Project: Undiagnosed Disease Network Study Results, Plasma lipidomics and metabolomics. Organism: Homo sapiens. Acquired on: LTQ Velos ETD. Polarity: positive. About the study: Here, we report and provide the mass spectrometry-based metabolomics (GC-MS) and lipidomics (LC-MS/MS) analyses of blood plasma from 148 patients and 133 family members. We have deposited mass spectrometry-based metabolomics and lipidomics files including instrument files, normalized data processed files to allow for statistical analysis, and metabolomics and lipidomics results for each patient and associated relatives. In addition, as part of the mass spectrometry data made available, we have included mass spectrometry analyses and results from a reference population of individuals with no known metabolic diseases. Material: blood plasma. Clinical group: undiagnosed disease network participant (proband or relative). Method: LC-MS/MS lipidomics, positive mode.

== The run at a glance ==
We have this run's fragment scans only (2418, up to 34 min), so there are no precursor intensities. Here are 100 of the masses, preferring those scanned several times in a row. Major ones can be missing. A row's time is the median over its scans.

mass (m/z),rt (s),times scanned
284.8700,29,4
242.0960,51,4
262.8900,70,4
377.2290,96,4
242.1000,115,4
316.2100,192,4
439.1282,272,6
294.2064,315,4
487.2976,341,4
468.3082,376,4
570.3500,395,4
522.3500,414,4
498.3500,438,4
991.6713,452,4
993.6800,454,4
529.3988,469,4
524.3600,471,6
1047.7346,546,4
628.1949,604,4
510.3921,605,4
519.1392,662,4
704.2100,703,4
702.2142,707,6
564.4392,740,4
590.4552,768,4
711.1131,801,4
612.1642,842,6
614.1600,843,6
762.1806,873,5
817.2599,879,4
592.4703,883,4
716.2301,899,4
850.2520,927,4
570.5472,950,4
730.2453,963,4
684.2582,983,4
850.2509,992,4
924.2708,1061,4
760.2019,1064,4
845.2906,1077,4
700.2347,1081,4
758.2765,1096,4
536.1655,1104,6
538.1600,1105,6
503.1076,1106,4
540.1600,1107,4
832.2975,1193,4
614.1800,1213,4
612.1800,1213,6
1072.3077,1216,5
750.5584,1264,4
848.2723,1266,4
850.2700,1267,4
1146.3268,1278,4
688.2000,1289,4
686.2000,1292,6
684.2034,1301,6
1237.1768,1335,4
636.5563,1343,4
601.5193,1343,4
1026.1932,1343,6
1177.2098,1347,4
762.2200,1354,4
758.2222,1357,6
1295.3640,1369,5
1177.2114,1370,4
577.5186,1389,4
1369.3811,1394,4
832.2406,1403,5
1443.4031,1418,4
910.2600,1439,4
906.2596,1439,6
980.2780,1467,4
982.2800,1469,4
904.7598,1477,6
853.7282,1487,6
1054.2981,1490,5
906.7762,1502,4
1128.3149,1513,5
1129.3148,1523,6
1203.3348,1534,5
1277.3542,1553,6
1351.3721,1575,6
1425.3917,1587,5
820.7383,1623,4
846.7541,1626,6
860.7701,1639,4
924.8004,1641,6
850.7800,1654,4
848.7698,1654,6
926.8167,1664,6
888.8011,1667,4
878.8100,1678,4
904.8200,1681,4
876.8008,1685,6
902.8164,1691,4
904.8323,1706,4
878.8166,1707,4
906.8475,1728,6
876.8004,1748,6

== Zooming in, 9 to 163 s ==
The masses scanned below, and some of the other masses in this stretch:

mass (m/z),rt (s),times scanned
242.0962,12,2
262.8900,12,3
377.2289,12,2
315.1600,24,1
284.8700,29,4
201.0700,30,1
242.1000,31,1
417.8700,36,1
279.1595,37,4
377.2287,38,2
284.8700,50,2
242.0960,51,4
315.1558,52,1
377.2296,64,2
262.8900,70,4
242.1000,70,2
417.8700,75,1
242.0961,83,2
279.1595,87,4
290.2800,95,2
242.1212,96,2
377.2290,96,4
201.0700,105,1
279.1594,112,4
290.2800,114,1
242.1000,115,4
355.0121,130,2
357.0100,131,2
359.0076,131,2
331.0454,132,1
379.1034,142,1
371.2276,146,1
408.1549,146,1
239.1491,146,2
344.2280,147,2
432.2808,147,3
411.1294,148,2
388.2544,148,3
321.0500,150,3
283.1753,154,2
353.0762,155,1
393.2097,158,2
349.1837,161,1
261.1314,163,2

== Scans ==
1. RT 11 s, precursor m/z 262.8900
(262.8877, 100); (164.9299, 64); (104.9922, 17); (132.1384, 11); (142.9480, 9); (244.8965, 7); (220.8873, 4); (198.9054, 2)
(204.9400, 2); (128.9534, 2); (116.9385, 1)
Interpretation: Likely inorganic or metal-containing ion. Confidence 0.80.

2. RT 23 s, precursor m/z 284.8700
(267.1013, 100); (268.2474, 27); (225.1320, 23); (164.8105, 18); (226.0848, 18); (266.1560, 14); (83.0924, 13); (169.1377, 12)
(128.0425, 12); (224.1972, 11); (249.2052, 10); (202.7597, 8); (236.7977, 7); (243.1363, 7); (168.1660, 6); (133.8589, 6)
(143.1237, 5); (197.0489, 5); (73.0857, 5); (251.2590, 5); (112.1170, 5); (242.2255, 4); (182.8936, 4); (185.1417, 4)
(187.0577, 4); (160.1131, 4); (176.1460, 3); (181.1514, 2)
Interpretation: Likely inorganic or metal-containing ion. A better scan would help confirm this. Confidence 0.78.

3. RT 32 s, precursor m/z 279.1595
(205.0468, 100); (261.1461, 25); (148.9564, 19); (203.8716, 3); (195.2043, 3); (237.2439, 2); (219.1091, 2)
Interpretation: Composition C16H23O4+; not identified further. A better scan would help confirm this. Much of the strong signal is not assigned to this ion.

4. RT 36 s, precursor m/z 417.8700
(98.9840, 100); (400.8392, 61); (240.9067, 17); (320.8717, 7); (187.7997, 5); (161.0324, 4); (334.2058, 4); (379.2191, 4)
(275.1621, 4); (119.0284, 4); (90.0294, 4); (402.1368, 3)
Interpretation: Likely inorganic or metal-containing ion. Confidence 0.80.

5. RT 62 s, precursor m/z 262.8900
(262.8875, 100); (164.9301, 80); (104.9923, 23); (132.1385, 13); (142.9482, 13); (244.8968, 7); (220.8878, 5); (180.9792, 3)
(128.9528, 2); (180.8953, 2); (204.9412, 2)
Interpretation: Likely inorganic or metal-containing ion. Confidence 0.80.

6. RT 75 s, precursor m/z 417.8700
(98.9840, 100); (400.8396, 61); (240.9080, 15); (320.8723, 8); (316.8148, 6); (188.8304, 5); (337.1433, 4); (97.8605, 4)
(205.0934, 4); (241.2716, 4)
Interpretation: Likely inorganic or metal-containing ion. Confidence 0.80.

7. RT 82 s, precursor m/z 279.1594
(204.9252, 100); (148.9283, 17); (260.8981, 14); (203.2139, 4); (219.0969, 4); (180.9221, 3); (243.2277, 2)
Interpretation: Tentative composition C16H23O4+. A better scan would help confirm this. Much of the strong signal is not assigned to this ion.

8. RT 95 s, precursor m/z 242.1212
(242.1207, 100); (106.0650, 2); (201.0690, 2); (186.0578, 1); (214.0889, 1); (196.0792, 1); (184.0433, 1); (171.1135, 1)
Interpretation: Tentative composition C12H20NO2S+. A better scan would help confirm this. Confidence 0.73.
Peak assignments:
  106.0650 C7H8N+
  184.0433 C8H10NO2S+ (loss of C4H10)
  186.0578 C8H12NO2S+ (loss of C4H8)
  196.0792 C10H14NOS+ (loss of C2H6O)
  214.0889 C10H16NO2S+ (loss of C2H4)
  242.1207 precursor

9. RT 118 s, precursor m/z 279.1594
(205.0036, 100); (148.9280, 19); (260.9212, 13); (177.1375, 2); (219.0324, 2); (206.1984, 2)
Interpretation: Tentative composition C16H23O4+. A better scan would help confirm this. Much of the strong signal is not assigned to this ion.

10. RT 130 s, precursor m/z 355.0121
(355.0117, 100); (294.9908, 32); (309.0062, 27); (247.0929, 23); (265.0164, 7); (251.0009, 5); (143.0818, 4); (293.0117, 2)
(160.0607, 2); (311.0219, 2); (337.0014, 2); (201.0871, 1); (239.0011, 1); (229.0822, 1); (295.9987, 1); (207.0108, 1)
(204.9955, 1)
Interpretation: Precursor loses CH2O2 to 309.0062, C2H4O2 to 294.9908. Low-mass fragments fit 143.0818 C6H11N2O2+. No confident formula. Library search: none.

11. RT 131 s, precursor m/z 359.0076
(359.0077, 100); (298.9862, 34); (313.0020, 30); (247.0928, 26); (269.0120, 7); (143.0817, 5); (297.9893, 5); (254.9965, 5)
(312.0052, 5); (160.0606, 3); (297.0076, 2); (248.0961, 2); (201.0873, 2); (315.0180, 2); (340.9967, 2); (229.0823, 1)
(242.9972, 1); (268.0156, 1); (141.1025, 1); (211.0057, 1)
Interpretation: Precursor loses CH2O2 to 313.0020, C2H4O2 to 298.9862. Low-mass fragments fit 143.0817 C6H11N2O2+. No confident formula. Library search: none.

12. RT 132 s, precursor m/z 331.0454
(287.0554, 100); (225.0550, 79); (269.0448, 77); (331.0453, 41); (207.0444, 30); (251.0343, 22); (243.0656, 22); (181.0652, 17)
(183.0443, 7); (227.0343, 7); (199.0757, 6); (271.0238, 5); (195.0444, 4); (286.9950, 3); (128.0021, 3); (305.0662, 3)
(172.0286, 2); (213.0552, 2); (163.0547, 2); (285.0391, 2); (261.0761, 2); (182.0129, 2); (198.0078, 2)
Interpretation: Precursor loses CO2 to 287.0554. Formula candidates: C16H11O8+, score 0.89. Under C16H11O8+: fragments: 287.0554 C15H11O6+, 269.0448 C15H9O5+, 243.0656 C14H11O4+, 227.0343 C13H7O4+, 225.0550 C14H9O3+, 199.0757 C13H11O2+, 195.0444 C13H7O2+, 183.0443 C12H7O2+, 181.0652 C13H9O+. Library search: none.

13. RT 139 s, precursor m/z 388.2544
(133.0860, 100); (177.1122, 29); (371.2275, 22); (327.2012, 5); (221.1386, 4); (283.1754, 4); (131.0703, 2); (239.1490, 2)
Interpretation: C16H34O9, seen as [M+NH4]+; assigned to Octaethylene glycol, OCCOCCOCCOCCOCCOCCOCCOCCO. Confidence 0.92. Class: Organooxygen compounds.
Ranked candidates for C16H34O9 [M+NH4]+:
  92% Octaethylene glycol, OCCOCCOCCOCCOCCOCCOCCOCCO
  8% other
Peak assignments:
  133.0860 C6H13O3+
  177.1122 C8H17O4+
  327.2012 C14H31O8+ (loss of C2H7NO)
  371.2275 C16H35O9+ (loss of NH3)

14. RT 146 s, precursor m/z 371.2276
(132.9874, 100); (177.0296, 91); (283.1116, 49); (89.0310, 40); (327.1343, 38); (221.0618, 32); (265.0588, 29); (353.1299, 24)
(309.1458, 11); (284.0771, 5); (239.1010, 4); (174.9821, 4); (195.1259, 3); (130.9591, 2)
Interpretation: Appears at about the same time as scan 13, and together they fit one molecule, C16H34O9, as [M+NH4]+ there and [M+H]+ here. That would make the ion C16H35O9+.

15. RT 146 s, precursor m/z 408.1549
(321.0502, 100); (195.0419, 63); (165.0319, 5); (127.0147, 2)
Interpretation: Formula candidates: C22H22N3O5+, score 0.74. If right, neutral C22H21N3O5, [M+H]+. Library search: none.

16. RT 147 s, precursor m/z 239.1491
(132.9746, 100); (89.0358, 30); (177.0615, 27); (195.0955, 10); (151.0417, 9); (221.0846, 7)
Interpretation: Composition C10H23O6+; not identified further. A better scan would help confirm this. Much of the strong signal is not assigned to this ion.

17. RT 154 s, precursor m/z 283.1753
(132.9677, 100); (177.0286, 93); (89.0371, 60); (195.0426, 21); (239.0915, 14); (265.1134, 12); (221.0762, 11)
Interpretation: Composition C12H27O7+; not identified further. A better scan would help confirm this. Much of the strong signal is not assigned to this ion.

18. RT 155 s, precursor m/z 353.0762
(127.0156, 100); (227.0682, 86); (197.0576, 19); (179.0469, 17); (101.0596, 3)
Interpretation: Likely formula C9H22O10P2 ([M+H]+, ion C9H23O10P2+). Confidence 0.83.
Ranked candidates for C9H22O10P2 [M+H]+:
  18% COP(=O)(OC)OCC(CO)(CO)COP(=O)(OC)OC (in silico)
  82% other
Peak assignments:
  127.0156 C2H8O4P+
  179.0469 C6H12O4P+
  197.0576 C6H14O5P+
  227.0682 C7H16O6P+

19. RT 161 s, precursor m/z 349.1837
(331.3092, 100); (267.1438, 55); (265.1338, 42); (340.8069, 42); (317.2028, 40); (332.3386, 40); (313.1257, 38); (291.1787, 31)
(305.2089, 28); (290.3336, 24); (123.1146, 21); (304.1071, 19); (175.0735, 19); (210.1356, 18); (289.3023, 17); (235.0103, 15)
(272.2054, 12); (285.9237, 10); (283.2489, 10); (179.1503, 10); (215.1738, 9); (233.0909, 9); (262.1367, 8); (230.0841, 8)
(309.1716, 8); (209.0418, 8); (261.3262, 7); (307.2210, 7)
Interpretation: Tentative composition C14H30NaO8+. Another ion of the same compound would help confirm this.

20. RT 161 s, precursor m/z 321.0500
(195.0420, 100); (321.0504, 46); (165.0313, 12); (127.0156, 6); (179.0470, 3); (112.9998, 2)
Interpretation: Formula candidates: C8H19O9P2+, score 0.80; C14H15ClNaO5+, score 0.14. If right, neutral C8H18O9P2, [M+H]+. Under C8H19O9P2+: peaks explained: 195.0420 C6H12O5P+, 165.0313 C5H10O4P+, 127.0156 C2H8O4P+. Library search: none.

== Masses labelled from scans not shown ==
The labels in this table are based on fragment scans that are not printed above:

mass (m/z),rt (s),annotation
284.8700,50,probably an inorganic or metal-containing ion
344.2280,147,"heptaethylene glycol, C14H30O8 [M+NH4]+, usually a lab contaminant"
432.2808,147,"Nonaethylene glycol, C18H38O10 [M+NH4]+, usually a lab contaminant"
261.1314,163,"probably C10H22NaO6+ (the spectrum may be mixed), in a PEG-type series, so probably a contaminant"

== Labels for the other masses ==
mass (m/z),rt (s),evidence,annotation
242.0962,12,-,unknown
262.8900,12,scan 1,probably an inorganic or metal-containing ion
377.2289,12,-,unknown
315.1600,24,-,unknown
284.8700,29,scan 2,probably an inorganic or metal-containing ion
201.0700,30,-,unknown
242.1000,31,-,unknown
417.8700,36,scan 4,probably an inorganic or metal-containing ion
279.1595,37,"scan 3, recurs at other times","probably C16H23O4+ (the spectrum may be mixed) (perhaps background, or a peak's tail)"
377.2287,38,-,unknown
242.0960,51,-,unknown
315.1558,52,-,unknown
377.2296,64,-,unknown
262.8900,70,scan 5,probably an inorganic or metal-containing ion
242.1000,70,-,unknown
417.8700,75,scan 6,probably an inorganic or metal-containing ion
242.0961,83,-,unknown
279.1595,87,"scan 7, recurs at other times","tentatively C16H23O4+ (the spectrum may be mixed) (perhaps background, or a peak's tail)"
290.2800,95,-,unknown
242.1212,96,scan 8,tentatively C12H20NO2S+
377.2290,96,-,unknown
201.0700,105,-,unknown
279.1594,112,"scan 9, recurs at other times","tentatively C16H23O4+ (the spectrum may be mixed) (perhaps background, or a peak's tail)"
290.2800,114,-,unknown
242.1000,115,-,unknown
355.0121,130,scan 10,unknown
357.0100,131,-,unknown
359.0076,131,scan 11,unknown
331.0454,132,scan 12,unknown
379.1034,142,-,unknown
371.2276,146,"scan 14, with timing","probably [M+H]+ of the molecule that gives 388.2544 (Octaethylene glycol), usually a lab contaminant"
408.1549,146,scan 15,unknown
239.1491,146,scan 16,probably C10H23O6+ (the spectrum may be mixed)
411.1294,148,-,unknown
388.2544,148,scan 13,"Octaethylene glycol, C16H34O9 [M+NH4]+, usually a lab contaminant"
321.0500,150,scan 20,unknown
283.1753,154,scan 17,probably C12H27O7+ (the spectrum may be mixed)
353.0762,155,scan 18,probably C9H22O10P2 [M+H]+
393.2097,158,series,"probably a PEG-type polymer or detergent, one of a series with steps of C2H4O"
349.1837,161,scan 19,"tentatively C14H30NaO8+, in a PEG-type series, so probably a contaminant"

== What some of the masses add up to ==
- At 148 s, 2 masses probably come from one molecule, Octaethylene glycol (C16H34O9), usually a lab contaminant: 388.2544 [M+NH4]+ and 371.2276 [M+H]+.